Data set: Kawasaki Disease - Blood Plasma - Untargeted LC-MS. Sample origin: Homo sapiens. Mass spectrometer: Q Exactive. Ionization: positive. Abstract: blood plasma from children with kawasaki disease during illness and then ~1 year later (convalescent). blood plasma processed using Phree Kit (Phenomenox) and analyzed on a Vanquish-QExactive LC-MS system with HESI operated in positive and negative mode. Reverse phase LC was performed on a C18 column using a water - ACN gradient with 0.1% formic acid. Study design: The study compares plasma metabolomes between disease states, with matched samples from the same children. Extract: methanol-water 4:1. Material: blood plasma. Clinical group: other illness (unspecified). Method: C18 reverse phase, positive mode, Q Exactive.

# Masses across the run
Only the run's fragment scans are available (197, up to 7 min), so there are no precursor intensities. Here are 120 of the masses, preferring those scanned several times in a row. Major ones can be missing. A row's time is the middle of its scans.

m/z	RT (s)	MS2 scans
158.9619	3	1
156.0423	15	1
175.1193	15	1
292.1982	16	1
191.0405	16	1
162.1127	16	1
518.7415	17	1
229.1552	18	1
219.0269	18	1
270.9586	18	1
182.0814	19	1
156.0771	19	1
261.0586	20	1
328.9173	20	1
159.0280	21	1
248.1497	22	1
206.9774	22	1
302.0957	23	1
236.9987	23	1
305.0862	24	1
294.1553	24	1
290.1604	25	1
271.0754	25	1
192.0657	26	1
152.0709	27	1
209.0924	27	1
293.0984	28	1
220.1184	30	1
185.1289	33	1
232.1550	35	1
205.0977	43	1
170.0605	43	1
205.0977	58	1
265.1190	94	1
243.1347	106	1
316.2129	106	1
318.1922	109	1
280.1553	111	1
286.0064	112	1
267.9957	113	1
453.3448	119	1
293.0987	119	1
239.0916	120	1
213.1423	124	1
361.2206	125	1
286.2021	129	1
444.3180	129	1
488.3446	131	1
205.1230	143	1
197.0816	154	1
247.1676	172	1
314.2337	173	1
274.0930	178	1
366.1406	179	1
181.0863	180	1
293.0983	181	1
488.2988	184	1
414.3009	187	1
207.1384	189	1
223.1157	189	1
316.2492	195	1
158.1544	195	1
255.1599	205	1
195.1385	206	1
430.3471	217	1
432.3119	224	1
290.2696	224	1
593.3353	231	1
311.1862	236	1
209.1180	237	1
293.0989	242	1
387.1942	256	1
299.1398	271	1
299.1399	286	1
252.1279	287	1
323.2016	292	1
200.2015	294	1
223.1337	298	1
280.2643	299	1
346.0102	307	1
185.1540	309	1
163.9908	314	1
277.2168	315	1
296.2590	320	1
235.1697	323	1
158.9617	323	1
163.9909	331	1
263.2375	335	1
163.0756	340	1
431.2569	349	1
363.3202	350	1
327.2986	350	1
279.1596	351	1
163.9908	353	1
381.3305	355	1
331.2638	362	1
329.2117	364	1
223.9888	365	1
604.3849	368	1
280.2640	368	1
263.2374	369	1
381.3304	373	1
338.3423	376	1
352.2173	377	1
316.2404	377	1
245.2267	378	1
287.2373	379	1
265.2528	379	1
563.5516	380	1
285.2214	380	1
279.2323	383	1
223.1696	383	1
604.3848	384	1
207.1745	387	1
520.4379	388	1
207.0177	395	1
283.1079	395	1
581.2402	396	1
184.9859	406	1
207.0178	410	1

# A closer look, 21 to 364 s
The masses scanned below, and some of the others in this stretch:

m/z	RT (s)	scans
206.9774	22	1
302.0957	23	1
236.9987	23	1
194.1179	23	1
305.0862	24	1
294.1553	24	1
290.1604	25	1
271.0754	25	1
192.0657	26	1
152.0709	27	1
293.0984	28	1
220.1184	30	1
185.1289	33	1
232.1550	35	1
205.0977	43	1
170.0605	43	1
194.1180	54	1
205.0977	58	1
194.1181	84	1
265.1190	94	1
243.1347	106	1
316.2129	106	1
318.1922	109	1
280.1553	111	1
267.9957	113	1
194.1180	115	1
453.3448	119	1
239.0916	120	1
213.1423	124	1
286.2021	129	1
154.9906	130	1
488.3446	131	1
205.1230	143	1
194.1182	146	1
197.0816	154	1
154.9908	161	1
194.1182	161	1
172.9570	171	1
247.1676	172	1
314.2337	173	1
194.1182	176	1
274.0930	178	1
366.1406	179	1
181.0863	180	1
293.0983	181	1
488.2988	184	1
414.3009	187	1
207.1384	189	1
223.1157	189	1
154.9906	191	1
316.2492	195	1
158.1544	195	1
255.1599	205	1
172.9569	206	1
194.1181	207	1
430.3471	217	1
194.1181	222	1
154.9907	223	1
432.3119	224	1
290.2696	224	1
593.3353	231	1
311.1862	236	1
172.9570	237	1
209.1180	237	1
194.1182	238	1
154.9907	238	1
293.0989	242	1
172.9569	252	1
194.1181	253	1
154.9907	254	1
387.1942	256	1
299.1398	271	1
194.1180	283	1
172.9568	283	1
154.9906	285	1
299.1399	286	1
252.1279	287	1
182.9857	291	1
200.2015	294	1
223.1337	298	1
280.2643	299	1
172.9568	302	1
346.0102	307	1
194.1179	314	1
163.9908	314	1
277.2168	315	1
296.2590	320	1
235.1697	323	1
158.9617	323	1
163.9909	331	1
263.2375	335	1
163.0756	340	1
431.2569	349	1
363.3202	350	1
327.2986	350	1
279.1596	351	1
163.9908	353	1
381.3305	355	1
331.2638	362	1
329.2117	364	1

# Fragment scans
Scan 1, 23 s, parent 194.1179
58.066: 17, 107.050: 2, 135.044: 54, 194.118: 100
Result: [M]+ of C11H16NO2; best candidate, uncertain: (4-carboxyphenyl)methyl-trimethylazanium, C[N+](C)(C)Cc1ccc(C(=O)O)cc1. Estimated probability 0.58.
Candidates for C11H16NO2 [M]+, with the chance of each: (4-carboxyphenyl)methyl-trimethylazanium, C[N+](C)(C)Cc1ccc(C(=O)O)cc1, p=0.58; (3-carboxyphenyl)methyl-trimethylazanium, C[N+](C)(C)Cc1cccc(C(=O)O)c1, p=0.06; not listed, p=0.36
Peaks: 194.118 = C11H16NO2+ (precursor); 135.044 = C8H7O2+ loss of C3H9N; 107.050 = C7H7O+ loss of C4H9NO; 58.066 = C3H8N+

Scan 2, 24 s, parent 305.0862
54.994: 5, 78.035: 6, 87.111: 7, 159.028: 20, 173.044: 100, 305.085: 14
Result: Neutral losses: C5H8O4 to 173.044, C6H10O4 to 159.028.

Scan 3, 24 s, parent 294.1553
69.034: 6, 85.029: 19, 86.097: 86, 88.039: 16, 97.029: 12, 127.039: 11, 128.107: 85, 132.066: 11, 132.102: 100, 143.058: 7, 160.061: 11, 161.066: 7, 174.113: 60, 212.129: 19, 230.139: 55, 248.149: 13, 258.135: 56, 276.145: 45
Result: [M+H]+ of C12H23NO7; a weak lead is CC(C)CC(NC(C=O)C(O)C(O)C(O)CO)C(=O)O or something close to it. Estimated probability 0.57. Likely class: Carboxylic acids and derivatives.
Peaks: 276.145 = C12H22NO6+ loss of H2O; 258.135 = C12H20NO5+ loss of 2 H2O; 248.149 = C11H22NO5+ loss of CH2O2; 230.139 = C11H20NO4+ loss of CH2O2 + H2O; 212.129 = C11H18NO3+; 174.113 = C8H16NO3+; 160.061 = C6H10NO4+; 132.102 = C6H14NO2+; 132.066 = C5H10NO3+; 128.107 = C7H14NO+; 127.039 = C6H7O3+; 97.029 = C5H5O2+; 88.039 = C3H6NO2+; 86.097 = C5H12N+; 85.029 = C4H5O2+; 69.034 = C4H5O+

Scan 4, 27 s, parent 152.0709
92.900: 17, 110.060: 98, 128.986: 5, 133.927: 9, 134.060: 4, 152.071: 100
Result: Likely Acetaminophen, CC(=O)Nc1ccc(O)cc1 (C8H9NO2, [M+H]+). Estimated probability 0.73.
Candidates for C8H9NO2 [M+H]+, with the chance of each: Acetaminophen, CC(=O)Nc1ccc(O)cc1, p=0.73; not listed, p=0.27
Peaks: 152.071 = C8H10NO2+ (precursor); 134.060 = C8H8NO+ loss of H2O; 110.060 = C6H8NO+ loss of C2H2O

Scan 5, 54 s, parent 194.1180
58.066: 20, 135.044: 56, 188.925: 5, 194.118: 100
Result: [M]+ of C11H16NO2; best candidate, uncertain: (4-carboxyphenyl)methyl-trimethylazanium, C[N+](C)(C)Cc1ccc(C(=O)O)cc1. Estimated probability 0.57.
Candidates for C11H16NO2 [M]+, with the chance of each: (4-carboxyphenyl)methyl-trimethylazanium, C[N+](C)(C)Cc1ccc(C(=O)O)cc1, p=0.57; (3-carboxyphenyl)methyl-trimethylazanium, C[N+](C)(C)Cc1cccc(C(=O)O)c1, p=0.06; not listed, p=0.37
Peaks: 194.118 = C11H16NO2+ (precursor); 135.044 = C8H7O2+ loss of C3H9N; 58.066 = C3H8N+

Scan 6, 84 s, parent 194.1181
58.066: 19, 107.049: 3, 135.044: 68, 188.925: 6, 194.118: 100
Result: [M]+ of C11H16NO2; best candidate, uncertain: (4-carboxyphenyl)methyl-trimethylazanium, C[N+](C)(C)Cc1ccc(C(=O)O)cc1. Estimated probability 0.58.
Candidates for C11H16NO2 [M]+, with the chance of each: (4-carboxyphenyl)methyl-trimethylazanium, C[N+](C)(C)Cc1ccc(C(=O)O)cc1, p=0.58; (3-carboxyphenyl)methyl-trimethylazanium, C[N+](C)(C)Cc1cccc(C(=O)O)c1, p=0.06; not listed, p=0.36
Peaks: 194.118 = C11H16NO2+ (precursor); 135.044 = C8H7O2+ loss of C3H9N; 107.049 = C7H7O+ loss of C4H9NO; 58.066 = C3H8N+

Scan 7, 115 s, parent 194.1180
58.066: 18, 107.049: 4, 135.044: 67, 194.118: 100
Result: [M]+ of C11H16NO2; best candidate, uncertain: (4-carboxyphenyl)methyl-trimethylazanium, C[N+](C)(C)Cc1ccc(C(=O)O)cc1. Estimated probability 0.58.
Candidates for C11H16NO2 [M]+, with the chance of each: (4-carboxyphenyl)methyl-trimethylazanium, C[N+](C)(C)Cc1ccc(C(=O)O)cc1, p=0.58; (3-carboxyphenyl)methyl-trimethylazanium, C[N+](C)(C)Cc1cccc(C(=O)O)c1, p=0.06; not listed, p=0.36
Peaks: 194.118 = C11H16NO2+ (precursor); 135.044 = C8H7O2+ loss of C3H9N; 107.049 = C7H7O+ loss of C4H9NO; 58.066 = C3H8N+

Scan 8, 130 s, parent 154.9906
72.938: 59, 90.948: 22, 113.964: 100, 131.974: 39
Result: Reads as inorganic or metal-containing ion. Estimated probability 0.80.

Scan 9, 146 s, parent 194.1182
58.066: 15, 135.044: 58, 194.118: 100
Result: [M]+ of C11H16NO2; best candidate, uncertain: (4-carboxyphenyl)methyl-trimethylazanium, C[N+](C)(C)Cc1ccc(C(=O)O)cc1. Estimated probability 0.58.
Candidates for C11H16NO2 [M]+, with the chance of each: (4-carboxyphenyl)methyl-trimethylazanium, C[N+](C)(C)Cc1ccc(C(=O)O)cc1, p=0.58; (3-carboxyphenyl)methyl-trimethylazanium, C[N+](C)(C)Cc1cccc(C(=O)O)c1, p=0.06; not listed, p=0.36
Peaks: 194.118 = C11H16NO2+ (precursor); 135.044 = C8H7O2+ loss of C3H9N; 58.066 = C3H8N+

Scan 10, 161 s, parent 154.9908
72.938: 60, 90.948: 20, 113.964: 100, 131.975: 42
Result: Reads as inorganic or metal-containing ion. Estimated probability 0.80.

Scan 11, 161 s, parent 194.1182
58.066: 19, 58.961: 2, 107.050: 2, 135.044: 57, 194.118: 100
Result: [M]+ of C11H16NO2; best candidate, uncertain: (4-carboxyphenyl)methyl-trimethylazanium, C[N+](C)(C)Cc1ccc(C(=O)O)cc1. Estimated probability 0.58.
Candidates for C11H16NO2 [M]+, with the chance of each: (4-carboxyphenyl)methyl-trimethylazanium, C[N+](C)(C)Cc1ccc(C(=O)O)cc1, p=0.58; (3-carboxyphenyl)methyl-trimethylazanium, C[N+](C)(C)Cc1cccc(C(=O)O)c1, p=0.06; not listed, p=0.36
Peaks: 194.118 = C11H16NO2+ (precursor); 135.044 = C8H7O2+ loss of C3H9N; 107.050 = C7H7O+ loss of C4H9NO; 58.066 = C3H8N+

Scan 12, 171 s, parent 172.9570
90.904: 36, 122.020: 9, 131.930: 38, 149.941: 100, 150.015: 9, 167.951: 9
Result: Reads as inorganic or metal-containing ion. Estimated probability 0.80.

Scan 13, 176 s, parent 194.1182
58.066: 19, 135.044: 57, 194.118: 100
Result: [M]+ of C11H16NO2; best candidate, uncertain: (4-carboxyphenyl)methyl-trimethylazanium, C[N+](C)(C)Cc1ccc(C(=O)O)cc1. Estimated probability 0.58.
Candidates for C11H16NO2 [M]+, with the chance of each: (4-carboxyphenyl)methyl-trimethylazanium, C[N+](C)(C)Cc1ccc(C(=O)O)cc1, p=0.58; (3-carboxyphenyl)methyl-trimethylazanium, C[N+](C)(C)Cc1cccc(C(=O)O)c1, p=0.06; not listed, p=0.36
Peaks: 194.118 = C11H16NO2+ (precursor); 135.044 = C8H7O2+ loss of C3H9N; 58.066 = C3H8N+

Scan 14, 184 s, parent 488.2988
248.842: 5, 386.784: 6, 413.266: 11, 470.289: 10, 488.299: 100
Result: Ion C26H43NNaO6+, likely [M+Na]+ of C26H43NO6; structure open. Estimated probability 0.86. Likely class: Steroids and steroid derivatives.
Candidates for C26H43NO6 [M+Na]+, with the chance of each: CC(CCC(=O)NCC(=O)O)C1CCC2C3CC(O)C4CC(O)CCC4(C)C3CC(O)C12C, p=0.12; CC(CCC(=O)NCC(=O)O)C1CCC2C3(O)CCC4CC(O)CCC4(C)C3CC(O)C12C, p=0.06; glycohyocholic acid, CC(CCC(=O)NCC(=O)O)C1CCC2C3C(O)C(O)C4CC(O)CCC4(C)C3CCC12C, p=0.04; glycocholic acid, CC(CCC(=O)NCC(=O)O)C1CCC2C3C(O)CC4CC(O)CCC4(C)C3CC(O)C12C, p=0.04; not listed, p=0.74
Peaks: 488.299 = C26H43NNaO6+ (precursor); 470.289 = C26H41NNaO5+ loss of H2O; 413.266 = C24H38NaO4+ loss of C2H5NO2

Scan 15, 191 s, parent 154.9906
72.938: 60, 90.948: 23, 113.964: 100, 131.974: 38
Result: Reads as inorganic or metal-containing ion. Estimated probability 0.80.

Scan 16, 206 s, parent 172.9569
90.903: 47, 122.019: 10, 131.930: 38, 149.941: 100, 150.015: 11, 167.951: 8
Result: Reads as inorganic or metal-containing ion. Estimated probability 0.80.

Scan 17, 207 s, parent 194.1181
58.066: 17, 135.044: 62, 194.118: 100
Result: [M]+ of C11H16NO2; best candidate, uncertain: (4-carboxyphenyl)methyl-trimethylazanium, C[N+](C)(C)Cc1ccc(C(=O)O)cc1. Estimated probability 0.58.
Candidates for C11H16NO2 [M]+, with the chance of each: (4-carboxyphenyl)methyl-trimethylazanium, C[N+](C)(C)Cc1ccc(C(=O)O)cc1, p=0.58; (3-carboxyphenyl)methyl-trimethylazanium, C[N+](C)(C)Cc1cccc(C(=O)O)c1, p=0.06; not listed, p=0.36
Peaks: 194.118 = C11H16NO2+ (precursor); 135.044 = C8H7O2+ loss of C3H9N; 58.066 = C3H8N+

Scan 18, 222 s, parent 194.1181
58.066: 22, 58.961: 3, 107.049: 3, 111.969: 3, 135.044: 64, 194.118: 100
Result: [M]+ of C11H16NO2; best candidate, uncertain: (4-carboxyphenyl)methyl-trimethylazanium, C[N+](C)(C)Cc1ccc(C(=O)O)cc1. Estimated probability 0.58.
Candidates for C11H16NO2 [M]+, with the chance of each: (4-carboxyphenyl)methyl-trimethylazanium, C[N+](C)(C)Cc1ccc(C(=O)O)cc1, p=0.58; (3-carboxyphenyl)methyl-trimethylazanium, C[N+](C)(C)Cc1cccc(C(=O)O)c1, p=0.06; not listed, p=0.36
Peaks: 194.118 = C11H16NO2+ (precursor); 135.044 = C8H7O2+ loss of C3H9N; 107.049 = C7H7O+ loss of C4H9NO; 58.066 = C3H8N+

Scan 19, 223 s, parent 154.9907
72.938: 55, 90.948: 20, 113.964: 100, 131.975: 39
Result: Reads as inorganic or metal-containing ion. Estimated probability 0.80.

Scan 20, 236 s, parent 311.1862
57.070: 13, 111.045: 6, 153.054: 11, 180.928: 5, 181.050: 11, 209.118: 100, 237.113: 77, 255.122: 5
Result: Tentative composition C17H27O5+. This spectrum alone may not be enough to confirm it. Estimated probability 0.66.
Peaks: 237.113 = C13H17O4+ loss of C4H10O; 209.118 = C12H17O3+; 181.050 = C9H9O4+; 153.054 = C8H9O3+; 111.045 = C6H7O2+; 57.070 = C4H9+

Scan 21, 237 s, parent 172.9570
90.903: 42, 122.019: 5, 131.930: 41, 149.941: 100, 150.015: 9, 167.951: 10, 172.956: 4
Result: Reads as inorganic or metal-containing ion. Estimated probability 0.80.

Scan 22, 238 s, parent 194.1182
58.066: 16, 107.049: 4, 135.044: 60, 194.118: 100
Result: [M]+ of C11H16NO2; best candidate, uncertain: (4-carboxyphenyl)methyl-trimethylazanium, C[N+](C)(C)Cc1ccc(C(=O)O)cc1. Estimated probability 0.58.
Candidates for C11H16NO2 [M]+, with the chance of each: (4-carboxyphenyl)methyl-trimethylazanium, C[N+](C)(C)Cc1ccc(C(=O)O)cc1, p=0.58; (3-carboxyphenyl)methyl-trimethylazanium, C[N+](C)(C)Cc1cccc(C(=O)O)c1, p=0.06; not listed, p=0.36
Peaks: 194.118 = C11H16NO2+ (precursor); 135.044 = C8H7O2+ loss of C3H9N; 107.049 = C7H7O+ loss of C4H9NO; 58.066 = C3H8N+

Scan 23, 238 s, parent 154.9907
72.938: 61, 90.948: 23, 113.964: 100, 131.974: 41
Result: Reads as inorganic or metal-containing ion. Estimated probability 0.80.

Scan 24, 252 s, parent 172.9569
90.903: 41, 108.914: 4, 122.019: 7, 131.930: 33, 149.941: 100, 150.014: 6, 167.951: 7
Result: Reads as inorganic or metal-containing ion. Estimated probability 0.80.

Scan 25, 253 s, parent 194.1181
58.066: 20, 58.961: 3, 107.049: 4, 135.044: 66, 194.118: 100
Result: [M]+ of C11H16NO2; best candidate, uncertain: (4-carboxyphenyl)methyl-trimethylazanium, C[N+](C)(C)Cc1ccc(C(=O)O)cc1. Estimated probability 0.58.
Candidates for C11H16NO2 [M]+, with the chance of each: (4-carboxyphenyl)methyl-trimethylazanium, C[N+](C)(C)Cc1ccc(C(=O)O)cc1, p=0.58; (3-carboxyphenyl)methyl-trimethylazanium, C[N+](C)(C)Cc1cccc(C(=O)O)c1, p=0.06; not listed, p=0.36
Peaks: 194.118 = C11H16NO2+ (precursor); 135.044 = C8H7O2+ loss of C3H9N; 107.049 = C7H7O+ loss of C4H9NO; 58.066 = C3H8N+

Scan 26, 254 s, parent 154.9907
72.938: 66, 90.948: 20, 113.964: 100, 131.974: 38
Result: Reads as inorganic or metal-containing ion. Estimated probability 0.80.

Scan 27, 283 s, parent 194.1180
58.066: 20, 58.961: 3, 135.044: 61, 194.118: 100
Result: [M]+ of C11H16NO2; best candidate, uncertain: (4-carboxyphenyl)methyl-trimethylazanium, C[N+](C)(C)Cc1ccc(C(=O)O)cc1. Estimated probability 0.58.
Candidates for C11H16NO2 [M]+, with the chance of each: (4-carboxyphenyl)methyl-trimethylazanium, C[N+](C)(C)Cc1ccc(C(=O)O)cc1, p=0.58; (3-carboxyphenyl)methyl-trimethylazanium, C[N+](C)(C)Cc1cccc(C(=O)O)c1, p=0.06; not listed, p=0.36
Peaks: 194.118 = C11H16NO2+ (precursor); 135.044 = C8H7O2+ loss of C3H9N; 58.066 = C3H8N+

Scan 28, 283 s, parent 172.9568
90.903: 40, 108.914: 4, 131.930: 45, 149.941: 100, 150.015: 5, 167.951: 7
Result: Reads as inorganic or metal-containing ion. Estimated probability 0.80.

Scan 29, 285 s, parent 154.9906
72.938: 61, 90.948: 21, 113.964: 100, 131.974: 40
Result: Reads as inorganic or metal-containing ion. Estimated probability 0.80.

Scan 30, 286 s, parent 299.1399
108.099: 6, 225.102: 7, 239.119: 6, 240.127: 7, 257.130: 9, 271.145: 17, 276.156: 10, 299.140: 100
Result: Tentative composition C17H19N2O3+. Estimated probability 0.72.
Candidates for C17H18N2O3 [M+H]+, with the chance of each: COC(=O)C(CC#N)(CC1=NCCc2ccccc21)C(C)=O, p=0.11; not listed, p=0.89
Peaks: 299.140 = C17H19N2O3+ (precursor); 271.145 = C16H19N2O2+ loss of CO; 257.130 = C15H17N2O2+ loss of C2H2O; 239.119 = C15H15N2O+ loss of C2H4O2; 225.102 = C14H13N2O+ loss of C3H6O2

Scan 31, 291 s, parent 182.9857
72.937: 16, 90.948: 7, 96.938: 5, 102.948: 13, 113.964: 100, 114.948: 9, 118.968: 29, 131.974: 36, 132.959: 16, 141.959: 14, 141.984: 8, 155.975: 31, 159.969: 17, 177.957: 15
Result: Reads as inorganic or metal-containing ion. Estimated probability 0.80.

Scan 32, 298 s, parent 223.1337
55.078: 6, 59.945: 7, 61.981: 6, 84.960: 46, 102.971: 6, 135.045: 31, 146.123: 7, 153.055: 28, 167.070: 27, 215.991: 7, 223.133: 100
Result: Tentative composition C13H19O3+. Estimated probability 0.50.
Candidates for C13H18O3 [M+H]+, with the chance of each: Isopentyl p-anisate, COc1ccc(C(=O)OCCC(C)C)cc1, p=0.16; not listed, p=0.84
Peaks: 223.133 = C13H19O3+ (precursor); 167.070 = C9H11O3+ loss of C4H8; 153.055 = C8H9O3+ loss of C5H10; 135.045 = C8H7O2+ loss of C5H12O

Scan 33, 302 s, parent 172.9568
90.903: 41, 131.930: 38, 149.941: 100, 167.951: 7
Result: Reads as inorganic or metal-containing ion. Estimated probability 0.80.

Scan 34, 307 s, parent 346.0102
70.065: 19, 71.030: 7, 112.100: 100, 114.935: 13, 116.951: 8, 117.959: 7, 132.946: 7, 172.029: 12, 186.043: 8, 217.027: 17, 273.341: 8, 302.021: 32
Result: Neutral losses: CO2 to 302.021. Low-mass fragments fit 70.065 C4H8N+. Commonly read as 70.065 (proline immonium), though other structures fit.

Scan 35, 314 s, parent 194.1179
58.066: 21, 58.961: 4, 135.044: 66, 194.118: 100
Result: [M]+ of C11H16NO2; best candidate, uncertain: (4-carboxyphenyl)methyl-trimethylazanium, C[N+](C)(C)Cc1ccc(C(=O)O)cc1. Estimated probability 0.58.
Candidates for C11H16NO2 [M]+, with the chance of each: (4-carboxyphenyl)methyl-trimethylazanium, C[N+](C)(C)Cc1ccc(C(=O)O)cc1, p=0.58; (3-carboxyphenyl)methyl-trimethylazanium, C[N+](C)(C)Cc1cccc(C(=O)O)c1, p=0.06; not listed, p=0.36
Peaks: 194.118 = C11H16NO2+ (precursor); 135.044 = C8H7O2+ loss of C3H9N; 58.066 = C3H8N+

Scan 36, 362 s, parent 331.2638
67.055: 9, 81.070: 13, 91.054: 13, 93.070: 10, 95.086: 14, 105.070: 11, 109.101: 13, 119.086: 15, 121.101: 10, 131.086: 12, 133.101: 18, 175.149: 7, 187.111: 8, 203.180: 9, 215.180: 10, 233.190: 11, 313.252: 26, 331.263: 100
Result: The ion is C22H35O2+. Estimated probability 1.00.
Peaks: 331.263 = C22H35O2+ (precursor); 233.190 = C16H25O+ loss of C6H10O; 215.180 = C16H23+; 203.180 = C15H23+; 175.149 = C13H19+; 133.101 = C10H13+; 131.086 = C10H11+; 121.101 = C9H13+; 119.086 = C9H11+; 109.101 = C8H13+; 105.070 = C8H9+; 95.086 = C7H11+; 93.070 = C7H9+; 91.054 = C7H7+; 81.070 = C6H9+; 67.055 = C5H7+

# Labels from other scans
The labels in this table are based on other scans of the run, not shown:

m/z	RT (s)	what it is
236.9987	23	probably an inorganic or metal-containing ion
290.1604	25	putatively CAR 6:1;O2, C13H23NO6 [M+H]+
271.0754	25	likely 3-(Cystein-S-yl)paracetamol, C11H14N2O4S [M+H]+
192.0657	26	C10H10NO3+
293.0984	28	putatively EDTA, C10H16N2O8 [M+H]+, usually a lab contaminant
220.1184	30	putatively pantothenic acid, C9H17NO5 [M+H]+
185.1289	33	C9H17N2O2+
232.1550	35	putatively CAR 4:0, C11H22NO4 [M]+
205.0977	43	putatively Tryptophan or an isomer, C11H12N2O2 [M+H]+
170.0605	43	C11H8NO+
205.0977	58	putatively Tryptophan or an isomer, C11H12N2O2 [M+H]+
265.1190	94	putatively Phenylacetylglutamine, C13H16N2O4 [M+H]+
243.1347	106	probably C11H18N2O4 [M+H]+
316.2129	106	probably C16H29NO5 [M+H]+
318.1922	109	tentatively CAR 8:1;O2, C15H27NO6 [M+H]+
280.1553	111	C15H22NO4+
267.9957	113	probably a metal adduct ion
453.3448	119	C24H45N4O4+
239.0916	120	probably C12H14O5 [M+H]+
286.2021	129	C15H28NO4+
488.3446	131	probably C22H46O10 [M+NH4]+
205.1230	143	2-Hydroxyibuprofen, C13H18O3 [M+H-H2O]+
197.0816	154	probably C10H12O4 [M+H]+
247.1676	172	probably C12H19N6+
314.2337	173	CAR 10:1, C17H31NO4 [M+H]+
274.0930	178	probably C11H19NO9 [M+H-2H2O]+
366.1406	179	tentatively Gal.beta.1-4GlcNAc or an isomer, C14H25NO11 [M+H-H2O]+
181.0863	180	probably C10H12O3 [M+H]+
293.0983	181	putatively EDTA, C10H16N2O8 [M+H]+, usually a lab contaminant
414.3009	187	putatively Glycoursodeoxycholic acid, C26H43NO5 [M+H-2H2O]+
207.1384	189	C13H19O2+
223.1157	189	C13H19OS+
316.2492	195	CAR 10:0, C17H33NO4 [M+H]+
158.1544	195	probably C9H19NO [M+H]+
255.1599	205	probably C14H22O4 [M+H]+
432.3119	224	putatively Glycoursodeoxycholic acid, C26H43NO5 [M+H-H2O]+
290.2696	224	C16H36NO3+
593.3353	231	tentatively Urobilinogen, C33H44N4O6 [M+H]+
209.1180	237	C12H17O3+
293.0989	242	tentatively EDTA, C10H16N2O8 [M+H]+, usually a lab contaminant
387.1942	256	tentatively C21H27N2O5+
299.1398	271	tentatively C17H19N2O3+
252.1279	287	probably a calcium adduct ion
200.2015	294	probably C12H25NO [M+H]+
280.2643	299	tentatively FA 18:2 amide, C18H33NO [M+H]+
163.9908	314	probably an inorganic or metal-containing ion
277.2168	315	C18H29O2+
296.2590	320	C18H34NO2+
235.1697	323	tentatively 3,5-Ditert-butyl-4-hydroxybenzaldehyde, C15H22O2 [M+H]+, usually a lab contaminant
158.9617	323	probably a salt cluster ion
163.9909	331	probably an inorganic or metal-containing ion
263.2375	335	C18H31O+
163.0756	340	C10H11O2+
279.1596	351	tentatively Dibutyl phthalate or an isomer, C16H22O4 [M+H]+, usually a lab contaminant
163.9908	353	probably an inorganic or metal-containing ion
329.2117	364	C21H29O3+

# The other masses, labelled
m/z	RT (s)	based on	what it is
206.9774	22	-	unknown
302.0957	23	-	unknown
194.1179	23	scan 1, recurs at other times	tentatively (4-carboxyphenyl)methyl-trimethylazanium, C11H16NO2 [M]+, usually a lab contaminant (perhaps background, or a peak's tail)
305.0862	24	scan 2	unknown
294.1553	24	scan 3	tentatively CC(C)CC(NC(C=O)C(O)C(O)C(O)CO)C(=O)O or an isomer, C12H23NO7 [M+H]+
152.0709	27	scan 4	likely Acetaminophen, C8H9NO2 [M+H]+
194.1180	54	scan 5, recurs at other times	tentatively (4-carboxyphenyl)methyl-trimethylazanium, C11H16NO2 [M]+, usually a lab contaminant (perhaps background, or a peak's tail)
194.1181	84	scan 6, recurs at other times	tentatively (4-carboxyphenyl)methyl-trimethylazanium, C11H16NO2 [M]+, usually a lab contaminant (perhaps background, or a peak's tail)
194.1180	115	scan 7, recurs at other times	tentatively (4-carboxyphenyl)methyl-trimethylazanium, C11H16NO2 [M]+, usually a lab contaminant (perhaps background, or a peak's tail)
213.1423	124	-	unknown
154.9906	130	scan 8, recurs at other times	probably an inorganic or metal-containing ion (perhaps background, or a peak's tail)
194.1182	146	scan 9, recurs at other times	tentatively (4-carboxyphenyl)methyl-trimethylazanium, C11H16NO2 [M]+, usually a lab contaminant (perhaps background, or a peak's tail)
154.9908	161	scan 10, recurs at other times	probably an inorganic or metal-containing ion (perhaps background, or a peak's tail)
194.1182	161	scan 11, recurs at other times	tentatively (4-carboxyphenyl)methyl-trimethylazanium, C11H16NO2 [M]+, usually a lab contaminant (perhaps background, or a peak's tail)
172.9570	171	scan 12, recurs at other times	probably an inorganic or metal-containing ion (perhaps background, or a peak's tail)
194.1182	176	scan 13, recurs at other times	tentatively (4-carboxyphenyl)methyl-trimethylazanium, C11H16NO2 [M]+, usually a lab contaminant (perhaps background, or a peak's tail)
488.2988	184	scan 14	probably C26H43NO6 [M+Na]+
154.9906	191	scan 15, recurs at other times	probably an inorganic or metal-containing ion (perhaps background, or a peak's tail)
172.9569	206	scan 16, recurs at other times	probably an inorganic or metal-containing ion (perhaps background, or a peak's tail)
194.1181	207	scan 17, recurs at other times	tentatively (4-carboxyphenyl)methyl-trimethylazanium, C11H16NO2 [M]+, usually a lab contaminant (perhaps background, or a peak's tail)
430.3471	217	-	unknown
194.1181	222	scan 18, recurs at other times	tentatively (4-carboxyphenyl)methyl-trimethylazanium, C11H16NO2 [M]+, usually a lab contaminant (perhaps background, or a peak's tail)
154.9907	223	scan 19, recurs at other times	probably an inorganic or metal-containing ion (perhaps background, or a peak's tail)
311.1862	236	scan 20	tentatively C17H27O5+
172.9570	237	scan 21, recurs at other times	probably an inorganic or metal-containing ion (perhaps background, or a peak's tail)
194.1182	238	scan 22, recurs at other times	tentatively (4-carboxyphenyl)methyl-trimethylazanium, C11H16NO2 [M]+, usually a lab contaminant (perhaps background, or a peak's tail)
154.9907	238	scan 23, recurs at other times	probably an inorganic or metal-containing ion (perhaps background, or a peak's tail)
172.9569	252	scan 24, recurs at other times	probably an inorganic or metal-containing ion (perhaps background, or a peak's tail)
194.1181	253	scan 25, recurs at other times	tentatively (4-carboxyphenyl)methyl-trimethylazanium, C11H16NO2 [M]+, usually a lab contaminant (perhaps background, or a peak's tail)
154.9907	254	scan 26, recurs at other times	probably an inorganic or metal-containing ion (perhaps background, or a peak's tail)
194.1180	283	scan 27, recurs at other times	tentatively (4-carboxyphenyl)methyl-trimethylazanium, C11H16NO2 [M]+, usually a lab contaminant (perhaps background, or a peak's tail)
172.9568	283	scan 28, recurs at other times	probably an inorganic or metal-containing ion (perhaps background, or a peak's tail)
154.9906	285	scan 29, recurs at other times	probably an inorganic or metal-containing ion (perhaps background, or a peak's tail)
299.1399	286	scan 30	tentatively C17H19N2O3+
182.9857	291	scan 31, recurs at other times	probably an inorganic or metal-containing ion (perhaps background, or a peak's tail)
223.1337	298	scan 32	tentatively C13H19O3+
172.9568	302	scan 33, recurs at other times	probably an inorganic or metal-containing ion (perhaps background, or a peak's tail)
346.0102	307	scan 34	unknown
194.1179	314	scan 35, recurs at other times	tentatively (4-carboxyphenyl)methyl-trimethylazanium, C11H16NO2 [M]+, usually a lab contaminant (perhaps background, or a peak's tail)
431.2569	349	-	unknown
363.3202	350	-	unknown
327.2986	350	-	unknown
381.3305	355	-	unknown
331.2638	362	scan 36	C22H35O2+